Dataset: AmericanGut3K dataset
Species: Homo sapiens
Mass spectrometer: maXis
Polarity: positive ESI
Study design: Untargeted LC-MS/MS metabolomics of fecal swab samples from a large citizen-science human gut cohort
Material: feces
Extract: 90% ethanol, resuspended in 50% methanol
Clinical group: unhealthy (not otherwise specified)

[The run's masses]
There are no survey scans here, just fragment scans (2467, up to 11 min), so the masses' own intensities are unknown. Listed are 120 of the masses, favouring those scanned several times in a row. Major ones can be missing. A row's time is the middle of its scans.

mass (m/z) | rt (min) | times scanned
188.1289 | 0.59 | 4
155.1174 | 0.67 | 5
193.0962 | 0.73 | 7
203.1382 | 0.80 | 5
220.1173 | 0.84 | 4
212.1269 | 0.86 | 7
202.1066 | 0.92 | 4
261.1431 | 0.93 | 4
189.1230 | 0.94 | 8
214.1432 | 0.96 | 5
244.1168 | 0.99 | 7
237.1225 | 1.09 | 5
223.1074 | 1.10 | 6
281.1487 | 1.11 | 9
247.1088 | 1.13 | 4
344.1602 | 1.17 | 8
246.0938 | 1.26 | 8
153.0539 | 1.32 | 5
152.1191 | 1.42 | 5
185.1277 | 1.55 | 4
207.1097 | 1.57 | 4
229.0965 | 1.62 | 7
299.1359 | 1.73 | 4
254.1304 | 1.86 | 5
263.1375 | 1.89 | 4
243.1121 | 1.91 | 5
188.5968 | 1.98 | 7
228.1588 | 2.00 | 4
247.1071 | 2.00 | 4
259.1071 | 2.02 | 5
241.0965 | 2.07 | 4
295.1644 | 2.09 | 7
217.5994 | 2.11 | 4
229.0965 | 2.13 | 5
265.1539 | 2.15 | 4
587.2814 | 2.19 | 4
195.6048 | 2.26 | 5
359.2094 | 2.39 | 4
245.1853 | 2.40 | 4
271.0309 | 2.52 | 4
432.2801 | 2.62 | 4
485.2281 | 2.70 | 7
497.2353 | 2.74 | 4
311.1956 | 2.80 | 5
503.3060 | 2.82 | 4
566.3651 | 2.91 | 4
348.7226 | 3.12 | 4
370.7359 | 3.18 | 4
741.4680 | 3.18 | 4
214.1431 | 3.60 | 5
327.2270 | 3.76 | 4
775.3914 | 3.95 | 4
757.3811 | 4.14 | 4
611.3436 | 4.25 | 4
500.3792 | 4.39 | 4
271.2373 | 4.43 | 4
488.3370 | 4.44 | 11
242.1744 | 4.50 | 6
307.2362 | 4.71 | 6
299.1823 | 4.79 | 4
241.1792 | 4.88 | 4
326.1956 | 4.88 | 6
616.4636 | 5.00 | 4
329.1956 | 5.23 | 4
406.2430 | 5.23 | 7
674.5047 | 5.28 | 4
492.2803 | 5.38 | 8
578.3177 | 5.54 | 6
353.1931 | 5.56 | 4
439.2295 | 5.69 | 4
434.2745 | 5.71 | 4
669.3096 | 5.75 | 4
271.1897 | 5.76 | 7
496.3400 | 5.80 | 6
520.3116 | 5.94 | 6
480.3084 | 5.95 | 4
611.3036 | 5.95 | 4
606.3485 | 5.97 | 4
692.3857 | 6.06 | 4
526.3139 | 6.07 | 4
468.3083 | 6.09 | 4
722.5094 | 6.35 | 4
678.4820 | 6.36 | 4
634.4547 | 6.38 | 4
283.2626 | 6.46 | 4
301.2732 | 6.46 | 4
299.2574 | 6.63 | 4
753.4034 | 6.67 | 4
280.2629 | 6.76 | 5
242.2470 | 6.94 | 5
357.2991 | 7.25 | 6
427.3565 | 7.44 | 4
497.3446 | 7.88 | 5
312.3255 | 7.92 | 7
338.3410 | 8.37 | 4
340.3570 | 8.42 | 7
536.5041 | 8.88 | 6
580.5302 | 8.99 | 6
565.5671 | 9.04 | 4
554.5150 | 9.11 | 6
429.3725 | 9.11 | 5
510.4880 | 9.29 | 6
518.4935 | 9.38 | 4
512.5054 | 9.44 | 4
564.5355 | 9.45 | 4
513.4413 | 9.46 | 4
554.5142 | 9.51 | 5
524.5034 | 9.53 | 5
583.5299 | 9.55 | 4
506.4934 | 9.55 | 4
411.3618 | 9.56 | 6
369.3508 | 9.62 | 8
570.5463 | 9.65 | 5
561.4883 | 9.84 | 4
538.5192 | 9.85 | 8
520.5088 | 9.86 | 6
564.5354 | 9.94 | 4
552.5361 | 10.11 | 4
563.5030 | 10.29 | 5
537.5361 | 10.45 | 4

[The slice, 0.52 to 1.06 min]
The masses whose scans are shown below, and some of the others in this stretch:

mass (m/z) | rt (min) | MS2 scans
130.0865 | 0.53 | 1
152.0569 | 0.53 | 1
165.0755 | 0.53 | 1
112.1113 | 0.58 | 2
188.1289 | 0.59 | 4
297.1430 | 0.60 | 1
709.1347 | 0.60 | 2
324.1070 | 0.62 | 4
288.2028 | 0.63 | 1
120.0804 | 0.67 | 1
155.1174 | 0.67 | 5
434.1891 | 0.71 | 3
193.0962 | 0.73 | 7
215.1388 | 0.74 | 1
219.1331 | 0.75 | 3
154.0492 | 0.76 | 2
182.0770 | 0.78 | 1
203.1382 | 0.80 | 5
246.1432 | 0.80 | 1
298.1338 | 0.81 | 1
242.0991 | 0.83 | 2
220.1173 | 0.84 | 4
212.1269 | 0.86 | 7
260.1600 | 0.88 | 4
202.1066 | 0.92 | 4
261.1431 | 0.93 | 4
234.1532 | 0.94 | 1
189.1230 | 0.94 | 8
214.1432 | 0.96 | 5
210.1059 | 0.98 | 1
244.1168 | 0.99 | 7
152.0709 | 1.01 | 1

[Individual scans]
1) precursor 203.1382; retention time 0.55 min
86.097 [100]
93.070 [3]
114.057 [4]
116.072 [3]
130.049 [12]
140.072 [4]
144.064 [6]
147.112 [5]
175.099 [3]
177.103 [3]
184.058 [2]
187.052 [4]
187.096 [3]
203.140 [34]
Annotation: Ion C9H19N2O3+, likely [M+H]+ of C9H18N2O3; structure open. Estimated probability 0.92. Likely class: Carboxylic acids and derivatives. A better scan would help confirm this.
Annotated peaks: 86.097 C5H12N+ (loss of C4H7NO3); 130.049 C5H8NO3+ (loss of C4H11N); 147.112 C6H15N2O2+ (loss of C3H4O); 203.140 C9H19N2O3+ (precursor)
Structure candidates for C9H18N2O3 [M+H]+, most likely first: Leu-ala, CC(C)CC(N)C(=O)NC(C)C(=O)O 0.20; H-ile-ala-oh, CCC(C)C(N)C(=O)NC(C)C(=O)O 0.05; something else 0.75

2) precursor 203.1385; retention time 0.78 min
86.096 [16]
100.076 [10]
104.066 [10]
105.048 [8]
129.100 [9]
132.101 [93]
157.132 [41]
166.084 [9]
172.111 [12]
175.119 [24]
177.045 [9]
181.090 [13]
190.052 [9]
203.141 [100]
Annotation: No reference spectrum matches. Candidate ion formulas, none certain: C9H19N2O3+, score 0.57. If right, neutral C9H18N2O3, [M+H]+. Assuming C9H19N2O3+: fragment formulas: 157.132 C8H17N2O+, 132.101 C6H14NO2+, 100.076 C5H10NO+, 86.096 C5H12N+. Precursor loses CH2O2 to 157.132.

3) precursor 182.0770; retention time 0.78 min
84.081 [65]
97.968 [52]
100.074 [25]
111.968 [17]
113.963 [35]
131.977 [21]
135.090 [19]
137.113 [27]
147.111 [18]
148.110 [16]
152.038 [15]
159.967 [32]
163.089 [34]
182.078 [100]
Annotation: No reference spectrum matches. No confident formula. By mass alone: 84.081 C5H10N+.

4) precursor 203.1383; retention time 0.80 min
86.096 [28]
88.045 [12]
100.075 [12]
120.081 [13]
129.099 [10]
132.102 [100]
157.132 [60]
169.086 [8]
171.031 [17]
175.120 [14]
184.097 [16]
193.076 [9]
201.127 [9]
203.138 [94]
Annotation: Ion C9H19N2O3+, likely [M+H]+ of C9H18N2O3; structure open. Estimated probability 0.93. Likely class: Carboxylic acids and derivatives.
Annotated peaks: 86.096 C5H12N+ (loss of C4H7NO3); 100.075 C5H10NO+ (loss of C4H9NO2); 120.081 C8H10N+; 132.102 C6H14NO2+ (loss of C3H5NO); 203.138 C9H19N2O3+ (precursor)

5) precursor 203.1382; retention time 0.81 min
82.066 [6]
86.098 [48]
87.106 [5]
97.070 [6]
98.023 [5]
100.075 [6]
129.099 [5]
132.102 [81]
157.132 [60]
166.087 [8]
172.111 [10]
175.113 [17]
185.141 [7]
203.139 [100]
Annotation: [M+H]+ of C9H18N2O3; a weak lead is Ala-Leu, CC(C)CC(NC(=O)C(C)N)C(=O)O or something close to it. Estimated probability 0.54. Likely class: Carboxylic acids and derivatives.
Annotated peaks: 98.023 C4H4NO2+; 100.075 C5H10NO+ (loss of C4H9NO2); 132.102 C6H14NO2+ (loss of C3H5NO); 157.132 C8H17N2O+ (loss of CH2O2); 203.139 C9H19N2O3+ (precursor)

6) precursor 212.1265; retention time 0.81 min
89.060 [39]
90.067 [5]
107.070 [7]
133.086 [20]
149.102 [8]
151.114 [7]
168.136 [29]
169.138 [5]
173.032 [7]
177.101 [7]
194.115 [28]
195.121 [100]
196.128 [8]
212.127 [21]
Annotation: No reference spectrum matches. No confident formula. Precursor loses H2O to 194.115, CO2 to 168.136. By mass alone: 133.086 C6H13O3+, 107.070 C4H11O3+, 89.060 C4H9O2+.

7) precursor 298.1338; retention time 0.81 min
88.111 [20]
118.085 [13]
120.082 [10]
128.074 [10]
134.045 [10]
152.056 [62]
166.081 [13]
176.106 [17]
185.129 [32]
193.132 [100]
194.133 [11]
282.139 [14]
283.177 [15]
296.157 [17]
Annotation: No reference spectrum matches. No confident formula. By mass alone: 88.111 C5H14N+.

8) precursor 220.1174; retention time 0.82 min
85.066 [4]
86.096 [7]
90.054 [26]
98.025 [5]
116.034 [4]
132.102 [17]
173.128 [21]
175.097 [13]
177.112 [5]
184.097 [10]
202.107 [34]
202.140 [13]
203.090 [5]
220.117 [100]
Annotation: [M+H]+ of C9H17NO5; best candidate, uncertain: pantothenic acid, CC(C)(CO)C(O)C(=O)NCCC(=O)O. Estimated probability 0.58.
Annotated peaks: 86.096 C5H12N+ (loss of C4H6O5); 90.054 C3H8NO2+ (loss of C6H10O3); 116.034 C4H6NO3+ (loss of C5H12O2); 132.102 C6H14NO2+ (loss of C3H4O3); 177.112 C8H17O4+ (loss of HNCO); 184.097 C9H14NO3+ (loss of 2 H2O); 202.107 C9H16NO4+ (loss of H2O); 220.117 C9H18NO5+ (precursor)
Structure candidates for C9H17NO5 [M+H]+, most likely first: pantothenic acid, CC(C)(CO)C(O)C(=O)NCCC(=O)O 0.58; 3-[(2,4-dihydroxy-4-methylpentanoyl)amino]propanoic acid, CC(C)(O)CC(O)C(=O)NCCC(=O)O 0.04; Hyacinthacine c2, OCC1CC(O)C2C(O)C(O)C(CO)N12 0.04; something else 0.34

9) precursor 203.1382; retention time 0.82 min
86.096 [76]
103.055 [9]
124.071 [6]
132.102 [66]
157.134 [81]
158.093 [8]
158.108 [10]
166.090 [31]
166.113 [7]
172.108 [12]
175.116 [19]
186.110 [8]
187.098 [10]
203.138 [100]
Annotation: Ion C9H19N2O3+, likely [M+H]+ of C9H18N2O3; structure open. Estimated probability 0.88. Likely class: Carboxylic acids and derivatives.
Annotated peaks: 86.096 C5H12N+ (loss of C4H7NO3); 132.102 C6H14NO2+ (loss of C3H5NO); 157.134 C8H17N2O+ (loss of CH2O2); 203.138 C9H19N2O3+ (precursor)
Structure candidates for C9H18N2O3 [M+H]+, most likely first: Ala-Ile, CCC(C)C(NC(=O)C(C)N)C(=O)O 0.20; H-Beta-Ala-Leu-OH, CC(C)CC(NC(=O)CCN)C(=O)O 0.17; Ala-Leu, CC(C)CC(NC(=O)C(C)N)C(=O)O 0.15; something else 0.48

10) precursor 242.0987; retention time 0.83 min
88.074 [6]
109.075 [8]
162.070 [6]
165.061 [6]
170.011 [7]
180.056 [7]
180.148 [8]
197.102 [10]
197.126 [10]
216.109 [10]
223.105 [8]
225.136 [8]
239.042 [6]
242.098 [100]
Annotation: Appears at about the same time as scan 8, and together they fit one molecule, C9H17NO5, as [M+H]+ there and [M+Na]+ here. That would make the ion C9H17NNaO5+.

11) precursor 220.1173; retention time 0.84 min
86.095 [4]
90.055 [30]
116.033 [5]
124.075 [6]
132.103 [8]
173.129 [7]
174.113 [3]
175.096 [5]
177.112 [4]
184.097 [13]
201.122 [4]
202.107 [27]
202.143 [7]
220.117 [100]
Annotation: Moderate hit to pantothenic acid, CC(C)(CO)C(O)C(=O)NCCC(=O)O; C9H17NO5 as [M+H]+. The formula is firmer than the structure. (Organooxygen compounds).
Annotated peaks: 90.055 C3H8NO2+ (loss of C6H10O3); 124.075 C7H10NO+; 174.113 C8H16NO3+ (loss of CH2O2); 184.097 C9H14NO3+ (loss of 2 H2O); 202.107 C9H16NO4+ (loss of H2O); 220.117 C9H18NO5+ (precursor)

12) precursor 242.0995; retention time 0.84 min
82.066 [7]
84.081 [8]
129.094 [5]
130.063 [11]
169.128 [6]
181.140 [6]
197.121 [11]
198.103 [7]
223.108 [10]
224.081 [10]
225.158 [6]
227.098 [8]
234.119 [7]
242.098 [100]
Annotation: Comes out with scan 8, and together they fit one molecule, C9H17NO5, as [M+H]+ there and [M+Na]+ here. The ion is then C9H17NNaO5+.

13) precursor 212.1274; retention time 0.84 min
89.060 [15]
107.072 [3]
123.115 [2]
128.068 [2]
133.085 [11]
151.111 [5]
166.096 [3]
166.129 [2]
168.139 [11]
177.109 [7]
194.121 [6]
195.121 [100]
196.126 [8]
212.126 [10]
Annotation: Tentative composition C11H18NO3+. This ion alone may not settle the call. Much of the strong signal is not assigned to this ion.

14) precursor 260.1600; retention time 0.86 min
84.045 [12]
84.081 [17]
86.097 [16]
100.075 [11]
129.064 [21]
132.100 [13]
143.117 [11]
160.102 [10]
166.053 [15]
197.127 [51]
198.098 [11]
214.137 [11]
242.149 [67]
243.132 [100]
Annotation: Composition C11H22N3O4+; not identified further. Estimated probability 0.92. Likely class: Carboxylic acids and derivatives.
Annotated peaks: 84.045 C4H6NO+ (loss of C7H16N2O3); 84.081 C5H10N+ (loss of C6H12N2O4); 86.097 C5H12N+ (loss of C6H10N2O4); 100.075 C5H10NO+ (loss of C6H12N2O3); 129.064 C5H9N2O2+ (loss of C6H13NO2); 143.117 C7H15N2O+ (loss of C4H7NO3); 198.098 C9H14N2O3+•; 242.149 C11H20N3O3+ (loss of H2O); 243.132 C11H19N2O4+ (loss of NH3)

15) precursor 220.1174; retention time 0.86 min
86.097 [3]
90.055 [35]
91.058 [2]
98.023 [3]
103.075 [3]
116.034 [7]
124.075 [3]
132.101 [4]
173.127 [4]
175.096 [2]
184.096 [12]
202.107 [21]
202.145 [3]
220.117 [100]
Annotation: [M+H]+ of C9H17NO5. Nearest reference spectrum pantothenic acid, C(=O)(O)CCNC(=O)C(O)C(C)(C)CO; the fit is partial, so an isomer is as likely. (Organic oxygen compounds / Organooxygen compounds).
Annotated peaks: 90.055 C3H8NO2+ (loss of C6H10O3); 98.023 C4H4NO2+; 103.075 C5H11O2+ (loss of C4H7NO3); 116.034 C4H6NO3+ (loss of C5H12O2); 124.075 C7H10NO+; 184.096 C9H14NO3+ (loss of 2 H2O); 202.107 C9H16NO4+ (loss of H2O); 220.117 C9H18NO5+ (precursor)

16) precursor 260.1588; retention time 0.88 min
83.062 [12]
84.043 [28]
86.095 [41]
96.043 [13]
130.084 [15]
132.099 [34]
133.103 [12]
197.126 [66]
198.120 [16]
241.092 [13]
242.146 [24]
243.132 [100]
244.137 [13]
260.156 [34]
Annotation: Composition C11H22N3O4+; not identified further. A better scan would help confirm this.

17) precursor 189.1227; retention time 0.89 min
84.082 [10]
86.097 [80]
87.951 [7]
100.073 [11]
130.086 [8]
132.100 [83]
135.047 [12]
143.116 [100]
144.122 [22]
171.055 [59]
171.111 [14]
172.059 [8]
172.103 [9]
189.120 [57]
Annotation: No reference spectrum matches. No confident formula. Precursor loses H2O to 171.111, CH2O2 to 143.116. By mass alone: 130.086 C6H12NO2+, 86.097 C5H12N+.

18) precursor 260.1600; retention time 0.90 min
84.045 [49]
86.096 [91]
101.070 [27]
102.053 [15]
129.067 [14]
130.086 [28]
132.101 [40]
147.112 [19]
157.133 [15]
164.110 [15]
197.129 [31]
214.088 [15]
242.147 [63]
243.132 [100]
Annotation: Composition C11H22N3O4+; not identified further. Estimated probability 0.98. Likely class: Carboxylic acids and derivatives.
Annotated peaks: 84.045 C4H6NO+ (loss of C7H16N2O3); 86.096 C5H12N+ (loss of C6H10N2O4); 101.070 C4H9N2O+ (loss of C7H13NO3); 130.086 C6H12NO2+ (loss of C5H10N2O2); 132.101 C6H14NO2+ (loss of C5H8N2O2); 147.112 C6H15N2O2+ (loss of C5H7NO2); 157.133 C8H17N2O+ (loss of C3H5NO3); 243.132 C11H19N2O4+ (loss of NH3)

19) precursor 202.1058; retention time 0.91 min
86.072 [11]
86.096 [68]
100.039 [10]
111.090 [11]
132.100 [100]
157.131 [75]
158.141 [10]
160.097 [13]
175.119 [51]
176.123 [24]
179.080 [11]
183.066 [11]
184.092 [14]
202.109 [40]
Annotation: Comes out with scan 8, and the two masses fit one molecule, C9H17NO5, as [M+H]+ there and [M+H-H2O]+ here. Without that clue: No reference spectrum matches. No confident formula. By mass alone: 160.097 C7H14NO3+, 100.039 C4H6NO2+, 86.096 C5H12N+.

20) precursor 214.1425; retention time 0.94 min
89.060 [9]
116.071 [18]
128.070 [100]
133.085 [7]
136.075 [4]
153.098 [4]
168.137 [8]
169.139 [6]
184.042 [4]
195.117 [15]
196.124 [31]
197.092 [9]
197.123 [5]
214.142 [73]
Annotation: Composition C11H20NO3+; not identified further. A better scan would help confirm this. Estimated probability 0.94.
Annotated peaks: 116.071 C5H10NO2+ (loss of C6H10O); 128.070 C6H10NO2+ (loss of C5H10O); 214.142 C11H20NO3+ (precursor)

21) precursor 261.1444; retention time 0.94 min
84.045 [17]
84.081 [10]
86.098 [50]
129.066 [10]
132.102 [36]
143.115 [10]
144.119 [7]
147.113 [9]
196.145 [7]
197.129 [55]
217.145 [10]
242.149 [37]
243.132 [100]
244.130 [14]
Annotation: Composition C11H21N2O5+; not identified further. A better scan would help confirm this.

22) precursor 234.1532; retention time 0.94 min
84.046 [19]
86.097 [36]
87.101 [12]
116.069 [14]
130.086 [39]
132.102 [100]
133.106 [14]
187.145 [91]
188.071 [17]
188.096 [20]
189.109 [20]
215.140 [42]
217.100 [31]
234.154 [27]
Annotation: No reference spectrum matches. No confident formula. By mass alone: 132.102 C6H14NO2+, 130.086 C6H12NO2+, 86.097 C5H12N+.

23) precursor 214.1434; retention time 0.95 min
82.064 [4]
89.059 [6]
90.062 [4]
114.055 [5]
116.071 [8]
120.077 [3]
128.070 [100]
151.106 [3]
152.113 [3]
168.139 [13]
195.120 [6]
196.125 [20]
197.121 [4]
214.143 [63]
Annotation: Ion C11H20NO3+, likely [M+H]+ of C11H19NO3; structure open. Estimated probability 0.71.
Annotated peaks: 114.055 C5H8NO2+ (loss of C6H12O); 116.071 C5H10NO2+ (loss of C6H10O); 128.070 C6H10NO2+ (loss of C5H10O); 214.143 C11H20NO3+ (precursor)

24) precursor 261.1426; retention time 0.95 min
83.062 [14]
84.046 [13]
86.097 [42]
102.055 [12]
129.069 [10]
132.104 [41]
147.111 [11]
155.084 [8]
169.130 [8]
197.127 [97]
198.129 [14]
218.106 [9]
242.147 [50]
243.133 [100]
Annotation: Ion C11H21N2O5+, likely [M+H]+ of C11H20N2O5; structure open. Estimated probability 0.90. Likely class: Carboxylic acids and derivatives. A better scan would help confirm this.
Annotated peaks: 102.055 C4H8NO2+ (loss of C7H13NO3); 129.069 C10H9+; 197.127 C10H17N2O2+ (loss of CH2O2 + H2O); 243.133 C11H19N2O4+ (loss of H2O)
Structure candidates for C11H20N2O5 [M+H]+, most likely first: gamma-Glutamylleucine, CC(C)CC(NC(=O)CCC(N)C(=O)O)C(=O)O 0.26; Glu-Leu, CC(C)CC(NC(=O)C(N)CCC(=O)O)C(=O)O 0.06; gamma-Glu-Ile, CCC(C)C(NC(=O)CCC(N)C(=O)O)C(=O)O 0.03; something else 0.65

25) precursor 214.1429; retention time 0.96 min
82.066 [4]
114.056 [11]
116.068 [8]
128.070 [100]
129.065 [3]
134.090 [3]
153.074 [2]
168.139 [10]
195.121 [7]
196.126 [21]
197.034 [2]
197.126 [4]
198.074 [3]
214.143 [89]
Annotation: Composition C11H20NO3+; not identified further. A better scan would help confirm this. Estimated probability 0.94.
Annotated peaks: 82.066 C5H8N+ (loss of C6H12O3); 128.070 C6H10NO2+ (loss of C5H10O); 168.139 C10H18NO+ (loss of CH2O2); 214.143 C11H20NO3+ (precursor)

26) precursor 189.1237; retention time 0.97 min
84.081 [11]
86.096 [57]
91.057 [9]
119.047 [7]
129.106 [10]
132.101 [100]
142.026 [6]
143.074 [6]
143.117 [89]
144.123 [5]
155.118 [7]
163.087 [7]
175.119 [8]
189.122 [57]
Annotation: Ion C8H17N2O3+, likely [M+H]+ of C8H16N2O3; structure open. Estimated probability 0.93. Likely class: Carboxylic acids and derivatives.
Annotated peaks: 84.081 C5H10N+ (loss of C3H7NO3); 86.096 C5H12N+ (loss of C3H5NO3); 132.101 C6H14NO2+ (loss of C2H3NO); 143.117 C7H15N2O+ (loss of CH2O2); 189.122 C8H17N2O3+ (precursor)
Structure candidates for C8H16N2O3 [M+H]+, most likely first: Gly-Ile, CCC(C)C(NC(=O)CN)C(=O)O 0.15; Gly-Leu, CC(C)CC(NC(=O)CN)C(=O)O 0.12; something else 0.73

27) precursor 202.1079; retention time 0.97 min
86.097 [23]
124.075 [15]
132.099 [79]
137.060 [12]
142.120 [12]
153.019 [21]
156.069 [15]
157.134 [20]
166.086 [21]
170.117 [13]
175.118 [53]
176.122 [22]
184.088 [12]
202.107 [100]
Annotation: Comes out with scan 8, and together they fit one molecule, C9H17NO5, as [M+H]+ there and [M+H-H2O]+ here. The ion is then C9H16NO4+.

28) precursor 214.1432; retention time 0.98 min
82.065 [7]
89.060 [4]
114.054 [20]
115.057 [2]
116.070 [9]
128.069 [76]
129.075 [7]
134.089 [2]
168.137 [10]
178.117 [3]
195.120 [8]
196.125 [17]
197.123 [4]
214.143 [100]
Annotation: Composition C11H20NO3+; not identified further. A better scan would help confirm this. Estimated probability 0.94.
Annotated peaks: 82.065 C5H8N+ (loss of C6H12O3); 114.054 C5H8NO2+ (loss of C6H12O); 116.070 C5H10NO2+ (loss of C6H10O); 128.069 C6H10NO2+ (loss of C5H10O); 168.137 C10H18NO+ (loss of CH2O2); 214.143 C11H20NO3+ (precursor)

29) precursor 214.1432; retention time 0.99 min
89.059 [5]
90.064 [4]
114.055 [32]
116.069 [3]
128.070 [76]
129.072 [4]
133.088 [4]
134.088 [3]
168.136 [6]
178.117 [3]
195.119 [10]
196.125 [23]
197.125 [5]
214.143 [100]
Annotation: Ion C11H20NO3+, likely [M+H]+ of C11H19NO3; structure open. Estimated probability 0.73.
Annotated peaks: 114.055 C5H8NO2+ (loss of C6H12O); 116.069 C5H10NO2+ (loss of C6H10O); 128.070 C6H10NO2+ (loss of C5H10O); 214.143 C11H20NO3+ (precursor)

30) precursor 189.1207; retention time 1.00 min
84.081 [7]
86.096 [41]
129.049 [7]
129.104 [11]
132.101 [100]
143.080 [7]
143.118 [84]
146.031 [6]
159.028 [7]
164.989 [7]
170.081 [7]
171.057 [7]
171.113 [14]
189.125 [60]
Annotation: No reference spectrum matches. No confident formula. By mass alone: 86.096 C5H12N+.

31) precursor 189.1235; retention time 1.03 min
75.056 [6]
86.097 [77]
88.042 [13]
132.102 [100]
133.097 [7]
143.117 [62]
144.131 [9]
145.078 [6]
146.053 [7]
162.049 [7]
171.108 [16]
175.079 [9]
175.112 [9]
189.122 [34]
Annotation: Ion C8H17N2O3+, likely [M+H]+ of C8H16N2O3; structure open. Estimated probability 0.91. Likely class: Carboxylic acids and derivatives. A better scan would help confirm this.
Annotated peaks: 75.056 C2H7N2O+ (loss of C6H10O2); 86.097 C5H12N+ (loss of C3H5NO3); 132.102 C6H14NO2+ (loss of C2H3NO); 133.097 C5H13N2O2+ (loss of C3H4O); 143.117 C7H15N2O+ (loss of CH2O2); 189.122 C8H17N2O3+ (precursor)
Structure candidates for C8H16N2O3 [M+H]+, most likely first: Gly-Ile, CCC(C)C(NC(=O)CN)C(=O)O 0.14; Gly-Leu, CC(C)CC(NC(=O)CN)C(=O)O 0.11; something else 0.75

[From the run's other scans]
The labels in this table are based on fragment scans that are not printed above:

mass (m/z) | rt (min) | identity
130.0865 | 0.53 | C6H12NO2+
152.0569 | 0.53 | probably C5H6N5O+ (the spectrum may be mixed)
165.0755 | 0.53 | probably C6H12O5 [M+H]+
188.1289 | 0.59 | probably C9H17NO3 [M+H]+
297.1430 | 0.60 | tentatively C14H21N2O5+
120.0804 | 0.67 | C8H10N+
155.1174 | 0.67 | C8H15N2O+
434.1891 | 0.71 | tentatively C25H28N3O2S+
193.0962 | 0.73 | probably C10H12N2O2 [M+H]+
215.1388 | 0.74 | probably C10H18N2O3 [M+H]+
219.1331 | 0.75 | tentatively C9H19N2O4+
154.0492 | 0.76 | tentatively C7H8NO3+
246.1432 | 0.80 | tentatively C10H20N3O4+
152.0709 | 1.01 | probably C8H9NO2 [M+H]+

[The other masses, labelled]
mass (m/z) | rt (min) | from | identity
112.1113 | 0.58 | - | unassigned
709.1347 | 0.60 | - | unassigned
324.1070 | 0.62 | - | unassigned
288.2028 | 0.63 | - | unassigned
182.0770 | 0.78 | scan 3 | unassigned
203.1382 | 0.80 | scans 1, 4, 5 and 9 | tentatively Ala-Leu or an isomer, C9H18N2O3 [M+H]+
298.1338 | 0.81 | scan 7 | unassigned
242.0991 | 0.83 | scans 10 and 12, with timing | probably [M+Na]+ of the molecule that gives 220.1173 (tentatively pantothenic acid)
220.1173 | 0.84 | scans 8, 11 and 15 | tentatively pantothenic acid, C9H17NO5 [M+H]+
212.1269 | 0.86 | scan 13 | tentatively C11H18NO3+ (the spectrum may be mixed)
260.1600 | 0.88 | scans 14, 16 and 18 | C11H22N3O4+
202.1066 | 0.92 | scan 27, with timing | probably [M+H-H2O]+ of the molecule that gives 220.1173 (tentatively pantothenic acid)
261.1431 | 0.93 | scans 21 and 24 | probably C11H20N2O5 [M+H]+
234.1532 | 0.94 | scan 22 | unassigned
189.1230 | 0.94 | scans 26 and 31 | probably C8H16N2O3 [M+H]+
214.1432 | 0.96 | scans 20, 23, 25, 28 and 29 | probably C11H19NO3 [M+H]+
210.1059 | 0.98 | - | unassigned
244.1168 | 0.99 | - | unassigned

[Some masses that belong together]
- At 0.84 min, 3 masses probably come from one molecule, tentatively pantothenic acid (C9H17NO5): 220.1173 [M+H]+, 242.0991 [M+Na]+ and 202.1066 [M+H-H2O]+.